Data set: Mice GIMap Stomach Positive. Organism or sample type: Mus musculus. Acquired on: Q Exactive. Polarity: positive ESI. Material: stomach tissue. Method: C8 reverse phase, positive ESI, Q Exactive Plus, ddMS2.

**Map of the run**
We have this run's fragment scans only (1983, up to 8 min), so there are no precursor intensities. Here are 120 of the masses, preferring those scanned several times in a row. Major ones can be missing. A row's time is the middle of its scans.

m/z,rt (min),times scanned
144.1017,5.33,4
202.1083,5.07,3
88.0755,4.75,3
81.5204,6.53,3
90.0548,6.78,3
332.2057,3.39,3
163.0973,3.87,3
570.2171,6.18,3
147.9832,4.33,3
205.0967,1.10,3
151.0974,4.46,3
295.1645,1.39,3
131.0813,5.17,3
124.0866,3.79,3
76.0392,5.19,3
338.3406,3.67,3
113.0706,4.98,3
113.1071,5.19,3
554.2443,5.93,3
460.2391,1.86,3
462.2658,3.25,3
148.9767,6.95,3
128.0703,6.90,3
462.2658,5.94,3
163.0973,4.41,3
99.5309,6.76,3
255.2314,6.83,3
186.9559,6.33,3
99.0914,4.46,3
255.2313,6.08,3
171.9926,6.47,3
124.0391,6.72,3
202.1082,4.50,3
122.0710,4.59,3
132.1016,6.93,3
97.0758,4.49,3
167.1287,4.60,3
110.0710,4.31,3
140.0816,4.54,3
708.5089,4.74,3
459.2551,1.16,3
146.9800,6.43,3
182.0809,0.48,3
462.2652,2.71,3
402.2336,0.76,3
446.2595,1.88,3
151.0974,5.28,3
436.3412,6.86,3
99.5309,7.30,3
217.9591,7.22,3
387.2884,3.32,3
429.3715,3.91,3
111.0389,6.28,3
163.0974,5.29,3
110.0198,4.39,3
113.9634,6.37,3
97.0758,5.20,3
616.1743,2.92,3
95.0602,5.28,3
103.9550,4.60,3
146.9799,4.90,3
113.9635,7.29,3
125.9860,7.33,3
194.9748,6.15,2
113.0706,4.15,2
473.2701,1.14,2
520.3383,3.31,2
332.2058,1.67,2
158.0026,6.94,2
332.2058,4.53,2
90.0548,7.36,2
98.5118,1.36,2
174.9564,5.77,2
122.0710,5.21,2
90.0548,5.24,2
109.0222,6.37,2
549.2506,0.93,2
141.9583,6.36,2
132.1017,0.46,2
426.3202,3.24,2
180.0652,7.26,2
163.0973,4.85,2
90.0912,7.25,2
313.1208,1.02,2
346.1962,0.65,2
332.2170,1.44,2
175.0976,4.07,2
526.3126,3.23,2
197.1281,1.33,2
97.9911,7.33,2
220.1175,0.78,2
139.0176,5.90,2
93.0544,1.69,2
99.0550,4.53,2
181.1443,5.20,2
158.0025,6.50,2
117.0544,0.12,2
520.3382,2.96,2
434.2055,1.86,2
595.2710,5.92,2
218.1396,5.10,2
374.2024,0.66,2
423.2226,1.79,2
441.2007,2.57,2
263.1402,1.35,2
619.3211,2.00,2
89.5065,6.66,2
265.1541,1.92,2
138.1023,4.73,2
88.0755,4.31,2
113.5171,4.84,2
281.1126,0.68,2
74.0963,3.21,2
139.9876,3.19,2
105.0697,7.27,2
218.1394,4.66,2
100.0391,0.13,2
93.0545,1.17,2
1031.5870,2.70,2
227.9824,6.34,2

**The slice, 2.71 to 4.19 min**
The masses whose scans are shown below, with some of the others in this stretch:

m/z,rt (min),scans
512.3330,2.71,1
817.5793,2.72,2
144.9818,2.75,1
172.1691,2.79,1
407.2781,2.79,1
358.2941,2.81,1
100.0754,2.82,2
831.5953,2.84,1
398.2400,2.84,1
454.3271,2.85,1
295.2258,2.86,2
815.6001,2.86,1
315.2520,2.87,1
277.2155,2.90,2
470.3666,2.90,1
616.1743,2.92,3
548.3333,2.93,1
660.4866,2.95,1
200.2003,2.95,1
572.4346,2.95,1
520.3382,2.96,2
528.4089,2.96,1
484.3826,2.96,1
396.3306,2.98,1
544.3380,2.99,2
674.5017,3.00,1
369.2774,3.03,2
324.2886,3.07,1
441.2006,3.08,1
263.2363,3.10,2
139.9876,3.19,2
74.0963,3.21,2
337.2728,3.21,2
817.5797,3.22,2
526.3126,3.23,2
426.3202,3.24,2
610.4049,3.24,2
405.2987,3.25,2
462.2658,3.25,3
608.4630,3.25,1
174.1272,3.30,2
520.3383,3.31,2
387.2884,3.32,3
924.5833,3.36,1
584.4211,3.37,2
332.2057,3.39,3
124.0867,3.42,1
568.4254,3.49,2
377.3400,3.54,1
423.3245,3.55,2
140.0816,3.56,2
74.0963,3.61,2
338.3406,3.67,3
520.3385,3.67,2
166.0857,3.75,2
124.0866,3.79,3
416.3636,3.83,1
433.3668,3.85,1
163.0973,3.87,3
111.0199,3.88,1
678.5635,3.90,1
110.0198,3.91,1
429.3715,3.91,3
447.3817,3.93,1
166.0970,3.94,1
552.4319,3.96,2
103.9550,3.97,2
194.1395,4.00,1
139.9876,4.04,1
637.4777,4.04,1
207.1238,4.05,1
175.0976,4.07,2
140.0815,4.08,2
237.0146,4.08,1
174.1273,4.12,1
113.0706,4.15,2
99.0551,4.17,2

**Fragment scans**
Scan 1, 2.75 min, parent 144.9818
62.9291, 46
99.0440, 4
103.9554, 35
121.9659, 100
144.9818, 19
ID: Reads as inorganic or metal-containing ion.

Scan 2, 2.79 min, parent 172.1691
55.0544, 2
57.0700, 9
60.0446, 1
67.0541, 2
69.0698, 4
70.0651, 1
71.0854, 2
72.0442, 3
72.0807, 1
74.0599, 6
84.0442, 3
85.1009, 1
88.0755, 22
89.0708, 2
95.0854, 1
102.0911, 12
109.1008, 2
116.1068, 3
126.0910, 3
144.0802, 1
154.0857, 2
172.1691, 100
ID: Likely Decanamide, CCCCCCCCCC(N)=O (C10H21NO, [M+H]+). Likely class: Fatty Acyls.
Possible structures for C10H21NO [M+H]+ (probability): Decanamide, CCCCCCCCCC(N)=O 0.70 | other 0.30
Assigned peaks: 55.0544 = C4H7+ | 57.0700 = C4H9+ | 60.0446 = C2H6NO+ | 67.0541 = C5H7+ | 69.0698 = C5H9+ | 70.0651 = C4H8N+ | 71.0854 = C5H11+ | 72.0442 = C3H6NO+ | 72.0807 = C4H10N+ | 74.0599 = C3H8NO+ (C7H14 lost) | 85.1009 = C6H13+ (C4H9NO lost) | 88.0755 = C4H10NO+ (C6H12 lost) | 95.0854 = C7H11+ | 102.0911 = C5H12NO+ (C5H10 lost) | 109.1008 = C8H13+ | 116.1068 = C6H14NO+ (C4H8 lost) | 172.1691 = precursor

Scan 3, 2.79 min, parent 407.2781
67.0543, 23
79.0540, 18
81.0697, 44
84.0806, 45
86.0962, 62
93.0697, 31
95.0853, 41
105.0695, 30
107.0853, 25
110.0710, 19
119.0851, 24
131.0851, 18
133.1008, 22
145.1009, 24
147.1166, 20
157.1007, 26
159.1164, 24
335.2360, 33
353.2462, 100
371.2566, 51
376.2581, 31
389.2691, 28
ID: Mass differences fit 2 H2O to 371.2566, 3 H2O to 353.2462. Low-mass fragments fit 159.1164 C12H15+, 157.1007 C12H13+, 147.1166 C11H15+, 145.1009 C11H13+, 133.1008 C10H13+, 131.0851 C10H11+, 119.0851 C9H11+, 110.0710 C5H8N3+, 107.0853 C8H11+, 105.0695 C8H9+, 95.0853 C7H11+, 93.0697 C7H9+, 86.0962 C5H12N+, 84.0806 C5H10N+, 81.0697 C6H9+, 79.0540 C6H7+, 67.0543 C5H7+. Often a marker: 110.0710 (histidine immonium), 86.0962 (leucine or isoleucine immonium), 84.0806 (lysine or pipecolate immonium); isomers are possible.

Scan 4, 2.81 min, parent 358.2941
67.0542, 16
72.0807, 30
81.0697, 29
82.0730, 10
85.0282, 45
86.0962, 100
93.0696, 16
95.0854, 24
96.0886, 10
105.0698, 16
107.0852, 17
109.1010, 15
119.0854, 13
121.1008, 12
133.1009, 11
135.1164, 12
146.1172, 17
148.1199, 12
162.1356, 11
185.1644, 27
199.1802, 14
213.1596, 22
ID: Best ion formula, uncertain: C20H40NO4+. This scan alone may not settle the call.
Assigned peaks: 67.0542 = C5H7+ | 72.0807 = C4H10N+ | 81.0697 = C6H9+ | 85.0282 = C4H5O2+ | 86.0962 = C5H12N+ | 93.0696 = C7H9+ | 95.0854 = C7H11+ | 105.0698 = C8H9+ | 107.0852 = C8H11+ | 109.1010 = C8H13+ | 119.0854 = C9H11+ | 121.1008 = C9H13+ | 133.1009 = C10H13+ | 135.1164 = C10H15+ | 146.1172 = C7H16NO2+

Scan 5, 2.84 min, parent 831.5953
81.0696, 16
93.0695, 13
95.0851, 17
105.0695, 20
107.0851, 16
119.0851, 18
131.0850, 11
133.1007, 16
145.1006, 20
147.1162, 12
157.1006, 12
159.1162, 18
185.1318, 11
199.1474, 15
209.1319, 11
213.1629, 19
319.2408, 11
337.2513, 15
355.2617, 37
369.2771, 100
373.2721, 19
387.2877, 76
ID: Best ion formula, uncertain: C44H83N2O12+. This ion alone may not settle the call.
Assigned peaks: 81.0696 = C6H9+ | 93.0695 = C7H9+ | 95.0851 = C7H11+ | 105.0695 = C8H9+ | 107.0851 = C8H11+ | 119.0851 = C9H11+ | 131.0850 = C10H11+ | 133.1007 = C10H13+ | 145.1006 = C11H13+ | 147.1162 = C11H15+ | 157.1006 = C12H13+ | 159.1162 = C12H15+ | 185.1318 = C14H17+ | 199.1474 = C15H19+ | 209.1319 = C16H17+ | 213.1629 = C16H21+ | 319.2408 = C24H31+ | 337.2513 = C24H33O+ | 355.2617 = C24H35O2+ | 369.2771 = C25H37O2+ | 373.2721 = C24H37O3+ | 387.2877 = C25H39O3+

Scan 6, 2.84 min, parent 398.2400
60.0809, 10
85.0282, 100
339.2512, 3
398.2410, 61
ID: Likely formula C21H33N3O3 ([M+Na]+, ion C21H33N3NaO3+). This ion alone may not settle the call.
Assigned peaks: 60.0809 = C3H10N+ | 85.0282 = C4H5O2+ | 398.2410 = precursor

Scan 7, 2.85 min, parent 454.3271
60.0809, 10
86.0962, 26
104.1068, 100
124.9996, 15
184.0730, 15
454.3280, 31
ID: Probably LPC O-14:0, C22H48NO6P, as [M+H]+.
Assigned peaks: 60.0809 = C3H10N+ | 86.0962 = C5H12N+ | 104.1068 = C5H14NO+ | 124.9996 = C2H6O4P+ | 184.0730 = C5H15NO4P+ | 454.3280 = precursor

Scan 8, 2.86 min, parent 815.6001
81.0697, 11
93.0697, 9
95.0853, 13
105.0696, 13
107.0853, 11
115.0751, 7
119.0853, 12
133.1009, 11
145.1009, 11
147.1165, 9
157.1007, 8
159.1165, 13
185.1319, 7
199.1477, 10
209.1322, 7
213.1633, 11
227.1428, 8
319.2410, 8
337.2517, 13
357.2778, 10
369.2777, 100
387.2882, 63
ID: Low-mass fragments fit 159.1165 C12H15+, 157.1007 C12H13+, 147.1165 C11H15+, 145.1009 C11H13+, 133.1009 C10H13+, 119.0853 C9H11+, 115.0751 C6H11O2+, 107.0853 C8H11+, 105.0696 C8H9+, 95.0853 C7H11+, 93.0697 C7H9+, 81.0697 C6H9+.

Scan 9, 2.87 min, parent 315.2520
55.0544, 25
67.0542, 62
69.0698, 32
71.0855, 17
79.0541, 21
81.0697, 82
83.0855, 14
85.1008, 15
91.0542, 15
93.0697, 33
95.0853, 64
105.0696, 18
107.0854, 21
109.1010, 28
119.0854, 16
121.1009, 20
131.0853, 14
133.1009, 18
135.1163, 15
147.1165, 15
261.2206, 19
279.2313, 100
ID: Likely formula C18H34O4 ([M+H]+, ion C18H35O4+).
Assigned peaks: 55.0544 = C4H7+ | 67.0542 = C5H7+ | 69.0698 = C5H9+ | 71.0855 = C5H11+ | 79.0541 = C6H7+ | 81.0697 = C6H9+ | 83.0855 = C6H11+ | 85.1008 = C6H13+ | 91.0542 = C7H7+ | 93.0697 = C7H9+ | 95.0853 = C7H11+ | 105.0696 = C8H9+ | 107.0854 = C8H11+ | 109.1010 = C8H13+ | 119.0854 = C9H11+ | 121.1009 = C9H13+ | 131.0853 = C10H11+ | 133.1009 = C10H13+ | 135.1163 = C10H15+ | 147.1165 = C11H15+ | 261.2206 = C18H29O+ (3 H2O lost) | 279.2313 = C18H31O2+ (2 H2O lost)

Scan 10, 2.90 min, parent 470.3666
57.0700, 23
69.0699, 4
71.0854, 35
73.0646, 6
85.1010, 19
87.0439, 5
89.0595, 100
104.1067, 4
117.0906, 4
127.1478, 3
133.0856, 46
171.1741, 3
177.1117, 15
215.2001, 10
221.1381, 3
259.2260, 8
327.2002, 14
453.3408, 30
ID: [M+NH4]+ of C23H48O8; a weak lead is CCCCCCCCCOCCOCCOCCOCCOCCOCCOCCO or something close to it. Likely class: Organooxygen compounds.
Possible structures for C23H48O8 [M+NH4]+ (probability): CCCCCCCCCOCCOCCOCCOCCOCCOCCOCCO 0.41 | CCC(C)CCCCCOCCOCCOCCOCCOCCOCCOCCO (in silico) 0.03 | CC(C)CCCCCCOCCOCCOCCOCCOCCOCCOCCO (in silico) 0.03 | other 0.53
Assigned peaks: 57.0700 = C4H9+ | 71.0854 = C5H11+ | 73.0646 = C4H9O+ | 85.1010 = C6H13+ | 87.0439 = C4H7O2+ | 89.0595 = C4H9O2+ | 117.0906 = C6H13O2+ | 133.0856 = C6H13O3+ | 177.1117 = C8H17O4+ | 215.2001 = C13H27O2+ | 327.2002 = C14H31O8+ | 453.3408 = C23H49O8+ (NH3 lost)

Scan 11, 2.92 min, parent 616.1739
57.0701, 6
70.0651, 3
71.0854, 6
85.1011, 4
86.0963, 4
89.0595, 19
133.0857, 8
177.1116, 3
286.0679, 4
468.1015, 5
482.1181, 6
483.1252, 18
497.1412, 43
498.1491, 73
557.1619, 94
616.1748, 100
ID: Low-mass fragments fit 133.0857 C6H13O3+, 89.0595 C4H9O2+, 71.0854 C5H11+, 57.0701 C4H9+. Often a marker: 89.0595 (polyethylene glycol unit); isomers are possible.

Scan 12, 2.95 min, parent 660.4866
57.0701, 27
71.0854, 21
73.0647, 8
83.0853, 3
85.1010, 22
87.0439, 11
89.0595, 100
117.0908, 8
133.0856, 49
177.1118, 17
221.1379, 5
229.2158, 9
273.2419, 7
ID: [M+NH4]+ of C32H66O12; a weak lead is CCCCCCCCCCOCCOCCOCCOCCOCCOCCOCCOCCOCCOCCOCCO or something close to it.
Assigned peaks: 57.0701 = C4H9+ | 71.0854 = C5H11+ | 73.0647 = C4H9O+ | 85.1010 = C6H13+ | 87.0439 = C4H7O2+ | 89.0595 = C4H9O2+ | 117.0908 = C6H13O2+ | 133.0856 = C6H13O3+ | 177.1118 = C8H17O4+ | 221.1379 = C10H21O5+ | 229.2158 = C14H29O2+ | 273.2419 = C16H33O3+

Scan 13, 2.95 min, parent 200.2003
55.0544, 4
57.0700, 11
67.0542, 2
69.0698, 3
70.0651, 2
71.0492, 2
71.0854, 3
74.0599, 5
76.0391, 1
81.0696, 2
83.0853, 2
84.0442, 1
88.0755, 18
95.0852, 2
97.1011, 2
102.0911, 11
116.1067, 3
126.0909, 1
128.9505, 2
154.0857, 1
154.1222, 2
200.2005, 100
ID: Likely Dodecanamide, CCCCCCCCCCCC(N)=O or a close isomer (C12H25NO, [M+H]+).
Assigned peaks: 55.0544 = C4H7+ | 57.0700 = C4H9+ | 67.0542 = C5H7+ | 69.0698 = C5H9+ | 70.0651 = C4H8N+ | 71.0492 = C4H7O+ | 71.0854 = C5H11+ | 74.0599 = C3H8NO+ | 81.0696 = C6H9+ | 83.0853 = C6H11+ | 88.0755 = C4H10NO+ | 95.0852 = C7H11+ | 97.1011 = C7H13+ | 102.0911 = C5H12NO+ (C7H14 lost) | 116.1067 = C6H14NO+ (C6H12 lost) | 200.2005 = precursor

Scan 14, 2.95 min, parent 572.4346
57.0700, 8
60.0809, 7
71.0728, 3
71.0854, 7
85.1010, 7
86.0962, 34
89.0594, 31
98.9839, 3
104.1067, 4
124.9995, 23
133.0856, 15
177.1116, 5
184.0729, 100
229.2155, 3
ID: Low-mass fragments fit 133.0856 C6H13O3+, 89.0594 C4H9O2+, 86.0962 C5H12N+, 85.1010 C6H13+, 71.0854 C5H11+, 60.0809 C3H10N+, 57.0700 C4H9+. Often a marker: 133.0856 (polyethylene glycol unit), 89.0594 (polyethylene glycol unit); isomers are possible.

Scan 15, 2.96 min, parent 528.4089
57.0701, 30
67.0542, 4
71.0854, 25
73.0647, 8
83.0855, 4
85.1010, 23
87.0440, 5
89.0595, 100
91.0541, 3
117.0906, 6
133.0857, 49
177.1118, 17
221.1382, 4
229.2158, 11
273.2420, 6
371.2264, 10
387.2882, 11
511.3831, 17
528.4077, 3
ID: Likely CCCCCCCCCCOCCOCCOCCOCCOCCOCCOCCOCCO or a close isomer (C26H54O9, [M+NH4]+).
Assigned peaks: 57.0701 = C4H9+ | 71.0854 = C5H11+ | 73.0647 = C4H9O+ | 85.1010 = C6H13+ | 87.0440 = C4H7O2+ | 89.0595 = C4H9O2+ | 117.0906 = C6H13O2+ | 133.0857 = C6H13O3+ | 177.1118 = C8H17O4+ | 221.1382 = C10H21O5+ | 229.2158 = C14H29O2+ | 273.2420 = C16H33O3+ | 371.2264 = C16H35O9+ | 511.3831 = C26H55O9+ (NH3 lost) | 528.4077 = precursor

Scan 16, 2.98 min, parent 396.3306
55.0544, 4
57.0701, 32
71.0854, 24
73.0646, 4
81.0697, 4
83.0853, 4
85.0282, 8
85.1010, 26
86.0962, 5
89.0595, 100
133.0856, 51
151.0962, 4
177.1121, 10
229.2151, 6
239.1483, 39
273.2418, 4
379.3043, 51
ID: [M+NH4]+ of C20H42O6; a weak lead is 2-[2-[2-[2-(2-decoxyethoxy)ethoxy]ethoxy]ethoxy]ethanol, CCCCCCCCCCOCCOCCOCCOCCOCCO or something close to it. Likely class: Organooxygen compounds.
Assigned peaks: 57.0701 = C4H9+ | 71.0854 = C5H11+ | 85.0282 = C4H5O2+ | 85.1010 = C6H13+ | 89.0595 = C4H9O2+ | 133.0856 = C6H13O3+ | 177.1121 = C8H17O4+ | 239.1483 = C10H23O6+ | 379.3043 = C20H43O6+ (NH3 lost)

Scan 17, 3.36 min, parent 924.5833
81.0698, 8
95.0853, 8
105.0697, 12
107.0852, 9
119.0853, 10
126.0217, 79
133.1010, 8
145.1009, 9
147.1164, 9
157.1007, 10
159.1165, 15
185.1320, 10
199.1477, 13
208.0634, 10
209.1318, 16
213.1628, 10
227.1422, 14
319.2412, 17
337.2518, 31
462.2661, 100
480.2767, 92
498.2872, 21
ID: Low-mass fragments fit 159.1165 C12H15+, 157.1007 C12H13+, 147.1164 C11H15+, 145.1009 C11H13+, 133.1010 C10H13+, 119.0853 C9H11+, 107.0852 C8H11+, 105.0697 C8H9+, 95.0853 C7H11+, 81.0698 C6H9+.

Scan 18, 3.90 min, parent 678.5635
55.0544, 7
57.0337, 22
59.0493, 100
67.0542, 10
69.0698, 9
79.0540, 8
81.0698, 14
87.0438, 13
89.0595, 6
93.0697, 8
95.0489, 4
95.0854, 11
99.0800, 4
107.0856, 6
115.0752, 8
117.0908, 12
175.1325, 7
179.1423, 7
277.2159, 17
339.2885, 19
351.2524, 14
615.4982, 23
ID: Best ion formula, uncertain: C41H76NO6+.
Assigned peaks: 55.0544 = C4H7+ | 57.0337 = C3H5O+ | 59.0493 = C3H7O+ | 67.0542 = C5H7+ | 69.0698 = C5H9+ | 79.0540 = C6H7+ | 81.0698 = C6H9+ | 87.0438 = C4H7O2+ | 93.0697 = C7H9+ | 95.0854 = C7H11+ | 107.0856 = C8H11+ | 115.0752 = C6H11O2+ | 117.0908 = C6H13O2+ | 175.1325 = C9H19O3+ | 179.1423 = C12H19O+ | 277.2159 = C18H29O2+ | 339.2885 = C21H39O3+ | 351.2524 = C21H35O4+ | 615.4982 = C39H67O5+

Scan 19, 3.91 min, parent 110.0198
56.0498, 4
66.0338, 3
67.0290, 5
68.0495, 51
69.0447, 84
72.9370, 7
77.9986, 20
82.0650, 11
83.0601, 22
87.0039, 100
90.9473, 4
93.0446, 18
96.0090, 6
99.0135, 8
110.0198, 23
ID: Unassigned.

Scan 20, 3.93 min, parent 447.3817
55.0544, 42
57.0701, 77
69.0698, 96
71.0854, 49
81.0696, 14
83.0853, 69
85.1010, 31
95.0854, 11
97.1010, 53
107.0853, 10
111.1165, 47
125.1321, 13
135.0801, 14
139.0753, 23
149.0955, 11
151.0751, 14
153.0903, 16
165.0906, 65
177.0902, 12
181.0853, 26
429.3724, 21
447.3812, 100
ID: Ion formula C29H51O3+; adduct and structure open. This scan alone may not settle the call.
Possible structures for C29H50O3 [M+H]+ (probability): Tocopherylquinone, CC1=C(C)C(=O)C(CCC(C)(O)CCCC(C)CCCC(C)CCCC(C)C)=C(C)C1=O 0.29 | Cc1c(O)c(C)c2c(c1CO)OC(C)(CCCC(C)CCCC(C)CCCC(C)C)CC2 0.13 | CC1=C(C)C2(O)OC(C)(CCCC(C)CCCC(C)CCCC(C)C)CCC2=C(C)C1=O 0.08 | CC1=C(C)C2=C(CCC(C)(CCCC(C)CCCC(C)CCCC(C)C)O2)C(C)(O)C1=O 0.06 | Cc1c(C)c2c(c(C)c1OO)CCC(C)(CCCC(C)CCCC(C)CCCC(C)C)O2 0.05 | other 0.39
Assigned peaks: 55.0544 = C4H7+ | 57.0701 = C4H9+ | 69.0698 = C5H9+ | 71.0854 = C5H11+ | 81.0696 = C6H9+ | 83.0853 = C6H11+ | 85.1010 = C6H13+ | 95.0854 = C7H11+ | 97.1010 = C7H13+ | 107.0853 = C8H11+ | 111.1165 = C8H15+ | 125.1321 = C9H17+ | 135.0801 = C9H11O+ | 139.0753 = C8H11O2+ | 149.0955 = C10H13O+ | 151.0751 = C9H11O2+ | 153.0903 = C9H13O2+ | 165.0906 = C10H13O2+ | 177.0902 = C11H13O2+ | 181.0853 = C10H13O3+ | 429.3724 = C29H49O2+ (H2O lost) | 447.3812 = precursor

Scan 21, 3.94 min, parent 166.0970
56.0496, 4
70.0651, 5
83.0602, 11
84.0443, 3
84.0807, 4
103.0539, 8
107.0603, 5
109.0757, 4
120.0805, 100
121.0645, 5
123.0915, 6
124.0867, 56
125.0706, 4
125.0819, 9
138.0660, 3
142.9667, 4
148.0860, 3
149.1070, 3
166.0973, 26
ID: Likely formula C8H11N3O ([M+H]+, ion C8H12N3O+).

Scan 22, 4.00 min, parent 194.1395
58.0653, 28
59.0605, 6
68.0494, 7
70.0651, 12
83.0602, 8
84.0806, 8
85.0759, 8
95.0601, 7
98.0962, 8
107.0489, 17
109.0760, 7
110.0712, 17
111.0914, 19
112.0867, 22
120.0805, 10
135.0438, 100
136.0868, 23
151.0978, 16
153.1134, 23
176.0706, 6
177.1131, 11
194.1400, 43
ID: Best ion formula, uncertain: C9H16N5+.
Assigned peaks: 58.0653 = C3H8N+ | 59.0605 = C2H7N2+ | 68.0494 = C4H6N+ | 70.0651 = C4H8N+ | 83.0602 = C4H7N2+ | 84.0806 = C5H10N+ | 85.0759 = C4H9N2+ | 95.0601 = C5H7N2+ (C4H9N3 lost) | 98.0962 = C6H12N+ (C3H4N4 lost) | 109.0760 = C6H9N2+ (C3H7N3 lost) | 110.0712 = C5H8N3+ (C4H8N2 lost) | 111.0914 = C6H11N2+ (C3H5N3 lost) | 112.0867 = C5H10N3+ (C4H6N2 lost) | 136.0868 = C7H10N3+ (C2H6N2 lost) | 151.0978 = C7H11N4+ (C2H5N lost) | 153.1134 = C7H13N4+ (C2H3N lost) | 194.1400 = precursor

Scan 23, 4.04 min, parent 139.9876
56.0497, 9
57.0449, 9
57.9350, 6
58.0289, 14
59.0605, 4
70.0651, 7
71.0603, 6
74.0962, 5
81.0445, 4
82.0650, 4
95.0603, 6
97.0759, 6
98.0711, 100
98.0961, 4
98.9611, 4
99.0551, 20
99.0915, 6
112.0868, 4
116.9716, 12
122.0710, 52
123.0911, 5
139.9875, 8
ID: Unknown.

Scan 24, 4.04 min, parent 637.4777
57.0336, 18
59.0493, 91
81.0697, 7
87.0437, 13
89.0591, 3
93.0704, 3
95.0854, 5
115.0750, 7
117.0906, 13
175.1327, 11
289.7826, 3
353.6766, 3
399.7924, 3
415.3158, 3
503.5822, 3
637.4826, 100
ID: Best ion formula, uncertain: C39H66NaO5+.
Assigned peaks: 57.0336 = C3H5O+ | 59.0493 = C3H7O+ | 81.0697 = C6H9+ | 87.0437 = C4H7O2+ | 95.0854 = C7H11+ | 115.0750 = C6H11O2+ | 117.0906 = C6H13O2+ | 175.1327 = C9H19O3+ | 637.4826 = precursor

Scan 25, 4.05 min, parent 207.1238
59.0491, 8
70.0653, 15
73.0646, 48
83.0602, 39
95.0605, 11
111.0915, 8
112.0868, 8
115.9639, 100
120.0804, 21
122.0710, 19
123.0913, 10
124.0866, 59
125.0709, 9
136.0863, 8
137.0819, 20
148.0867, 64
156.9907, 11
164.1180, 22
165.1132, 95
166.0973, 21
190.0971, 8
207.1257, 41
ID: Likely formula C10H14N4O ([M+H]+, ion C10H15N4O+).
Assigned peaks: 59.0491 = C3H7O+ | 70.0653 = C4H8N+ | 73.0646 = C4H9O+ | 83.0602 = C4H7N2+ | 95.0605 = C5H7N2+ | 111.0915 = C6H11N2+ (C4H4N2O lost) | 112.0868 = C5H10N3+ (C5H5NO lost) | 120.0804 = C8H10N+ (C2H5N3O lost) | 122.0710 = C6H8N3+ (C4H7NO lost) | 123.0913 = C7H11N2+ (C3H4N2O lost) | 124.0866 = C6H10N3+ (C4H5NO lost) | 125.0709 = C6H9N2O+ (C4H6N2 lost) | 136.0863 = C7H10N3+ (C3H5NO lost) | 137.0819 = C6H9N4+ (C4H6O lost) | 148.0867 = C8H10N3+ (C2H5NO lost) | 164.1180 = C9H14N3+ (HNCO lost) | 165.1132 = C8H13N4+ (C2H2O lost) | 166.0973 = C8H12N3O+ (C2H3N lost) | 190.0971 = C10H12N3O+ (NH3 lost) | 207.1257 = precursor

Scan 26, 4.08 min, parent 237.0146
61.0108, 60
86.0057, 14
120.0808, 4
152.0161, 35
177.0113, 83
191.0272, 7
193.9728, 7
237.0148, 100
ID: Tentatively 2-(4,5-dihydro-1,3-thiazol-2-yl)-1,3-benzothiazol-6-ol, Oc1ccc2nc(C3=NCCS3)sc2c1 (C10H8N2OS2, [M+H]+).
Possible structures for C10H8N2OS2 [M+H]+ (probability): 2-(4,5-dihydro-1,3-thiazol-2-yl)-1,3-benzothiazol-6-ol, Oc1ccc2nc(C3=NCCS3)sc2c1 0.53 | other 0.47
Assigned peaks: 61.0108 = C2H5S+ | 86.0057 = C3H4NS+ | 152.0161 = C7H6NOS+ (C3H3NS lost) | 177.0113 = C8H5N2OS+ (C2H4S lost) | 191.0272 = C9H7N2OS+ (CH2S lost) | 237.0148 = precursor

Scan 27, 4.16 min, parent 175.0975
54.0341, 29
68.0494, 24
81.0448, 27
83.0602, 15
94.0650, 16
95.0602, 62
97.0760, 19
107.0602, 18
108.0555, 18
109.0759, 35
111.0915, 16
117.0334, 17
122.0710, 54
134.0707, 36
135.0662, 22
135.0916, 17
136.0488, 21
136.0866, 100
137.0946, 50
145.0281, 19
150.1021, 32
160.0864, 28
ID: Ion formula C9H11N4+; adduct and structure open. This scan alone may not settle the call.
Assigned peaks: 54.0341 = C3H4N+ | 68.0494 = C4H6N+ | 81.0448 = C4H5N2+ (C5H6N2 lost) | 83.0602 = C4H7N2+ (C5H4N2 lost) | 94.0650 = C6H8N+ (C3H3N3 lost) | 95.0602 = C5H7N2+ (C4H4N2 lost) | 97.0760 = C5H9N2+ (C4H2N2 lost) | 107.0602 = C6H7N2+ (C3H4N2 lost) | 108.0555 = C5H6N3+ (C4H5N lost) | 109.0759 = C6H9N2+ (C3H2N2 lost) | 122.0710 = C6H8N3+ (C3H3N lost) | 134.0707 = C7H8N3+ (C2H3N lost) | 135.0662 = C6H7N4+ (C3H4 lost) | 135.0916 = C8H11N2+ (CN2 lost) | 136.0866 = C7H10N3+ (C2HN lost)

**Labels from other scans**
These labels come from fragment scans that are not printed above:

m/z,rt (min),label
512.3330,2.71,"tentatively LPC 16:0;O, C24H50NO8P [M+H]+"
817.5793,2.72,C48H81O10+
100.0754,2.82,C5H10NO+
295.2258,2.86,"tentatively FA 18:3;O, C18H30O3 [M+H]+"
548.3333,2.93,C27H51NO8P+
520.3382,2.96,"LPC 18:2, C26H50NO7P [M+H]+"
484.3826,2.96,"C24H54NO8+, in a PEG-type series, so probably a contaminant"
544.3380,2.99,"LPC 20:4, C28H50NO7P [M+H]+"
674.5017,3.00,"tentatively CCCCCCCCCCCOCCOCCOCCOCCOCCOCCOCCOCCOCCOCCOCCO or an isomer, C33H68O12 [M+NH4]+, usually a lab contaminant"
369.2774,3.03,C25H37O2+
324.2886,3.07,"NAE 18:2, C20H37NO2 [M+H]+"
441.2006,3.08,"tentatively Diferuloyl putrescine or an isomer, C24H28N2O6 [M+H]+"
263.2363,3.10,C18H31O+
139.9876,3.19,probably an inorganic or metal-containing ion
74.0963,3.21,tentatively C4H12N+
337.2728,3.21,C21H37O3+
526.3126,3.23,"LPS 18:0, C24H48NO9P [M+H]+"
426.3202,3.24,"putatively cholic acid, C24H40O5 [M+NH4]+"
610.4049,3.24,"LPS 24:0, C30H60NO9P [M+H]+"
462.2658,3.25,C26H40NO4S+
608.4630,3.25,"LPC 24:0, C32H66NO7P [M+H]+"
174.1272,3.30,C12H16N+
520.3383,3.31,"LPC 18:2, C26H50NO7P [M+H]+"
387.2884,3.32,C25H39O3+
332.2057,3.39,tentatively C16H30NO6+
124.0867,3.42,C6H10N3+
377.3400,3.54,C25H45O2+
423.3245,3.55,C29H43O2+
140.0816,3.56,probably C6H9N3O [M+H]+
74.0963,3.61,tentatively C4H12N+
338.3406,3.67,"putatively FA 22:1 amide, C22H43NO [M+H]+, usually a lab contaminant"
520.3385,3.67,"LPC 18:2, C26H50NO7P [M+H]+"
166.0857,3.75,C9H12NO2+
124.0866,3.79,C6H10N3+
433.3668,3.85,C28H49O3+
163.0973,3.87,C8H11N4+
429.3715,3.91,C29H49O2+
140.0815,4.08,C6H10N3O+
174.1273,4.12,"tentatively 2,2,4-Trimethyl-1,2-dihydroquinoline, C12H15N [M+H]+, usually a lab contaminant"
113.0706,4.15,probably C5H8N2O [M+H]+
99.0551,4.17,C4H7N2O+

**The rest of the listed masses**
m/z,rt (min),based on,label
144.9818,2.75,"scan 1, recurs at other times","probably an inorganic or metal-containing ion (perhaps background, or a peak's tail)"
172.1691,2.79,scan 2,"likely Decanamide, C10H21NO [M+H]+"
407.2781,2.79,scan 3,no label
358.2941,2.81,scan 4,tentatively C20H40NO4+
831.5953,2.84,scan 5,tentatively C44H83N2O12+
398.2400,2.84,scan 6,probably C21H33N3O3 [M+Na]+
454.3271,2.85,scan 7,"likely LPC O-14:0, C22H48NO6P [M+H]+"
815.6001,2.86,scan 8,no label
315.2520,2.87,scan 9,probably C18H34O4 [M+H]+
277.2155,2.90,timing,probably [M+H-H2O]+ of the molecule that gives 295.2258 (tentatively FA 18:3;O)
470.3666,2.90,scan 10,"tentatively CCCCCCCCCOCCOCCOCCOCCOCCOCCOCCO or an isomer, C23H48O8 [M+NH4]+, usually a lab contaminant"
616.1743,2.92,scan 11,no label
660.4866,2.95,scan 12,"tentatively CCCCCCCCCCOCCOCCOCCOCCOCCOCCOCCOCCOCCOCCOCCO or an isomer, C32H66O12 [M+NH4]+, usually a lab contaminant"
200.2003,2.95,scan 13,"likely Dodecanamide or an isomer, C12H25NO [M+H]+, usually a lab contaminant"
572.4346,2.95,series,"likely a PEG-type polymer or detergent, in a series 44.026 Da apart in neutral mass"
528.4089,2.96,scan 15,"likely CCCCCCCCCCOCCOCCOCCOCCOCCOCCOCCOCCO or an isomer, C26H54O9 [M+NH4]+, usually a lab contaminant"
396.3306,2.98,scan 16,"tentatively 2-[2-[2-[2-(2-decoxyethoxy)ethoxy]ethoxy]ethoxy]ethanol or an isomer, C20H42O6 [M+NH4]+, usually a lab contaminant"
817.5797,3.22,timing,probably [2M+H]+ of the molecule that gives 426.3202 (putatively cholic acid)
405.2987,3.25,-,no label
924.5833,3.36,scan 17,no label
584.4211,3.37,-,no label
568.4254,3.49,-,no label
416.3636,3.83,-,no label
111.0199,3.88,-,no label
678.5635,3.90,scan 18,tentatively C41H76NO6+
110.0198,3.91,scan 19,no label
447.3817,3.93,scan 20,probably C29H51O3+
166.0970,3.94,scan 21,probably C8H11N3O [M+H]+
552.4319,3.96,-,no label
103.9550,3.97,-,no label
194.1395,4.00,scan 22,tentatively C9H16N5+
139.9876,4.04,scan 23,no label
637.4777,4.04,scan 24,tentatively C39H66NaO5+
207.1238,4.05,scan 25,probably C10H14N4O [M+H]+
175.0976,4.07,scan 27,probably C9H11N4+
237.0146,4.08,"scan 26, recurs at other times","tentatively 2-(4,5-dihydro-1,3-thiazol-2-yl)-1,3-benzothiazol-6-ol, C10H8N2OS2 [M+H]+ (perhaps background, or a peak's tail)"

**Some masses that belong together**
- At 2.86 min, 2 masses probably come from one molecule, tentatively FA 18:3;O (C18H30O3): 295.2258 [M+H]+ and 277.2155 [M+H-H2O]+.
- At 3.24 min, 2 masses probably come from one molecule, putatively cholic acid (C24H40O5): 426.3202 [M+NH4]+ and 817.5797 [2M+H]+.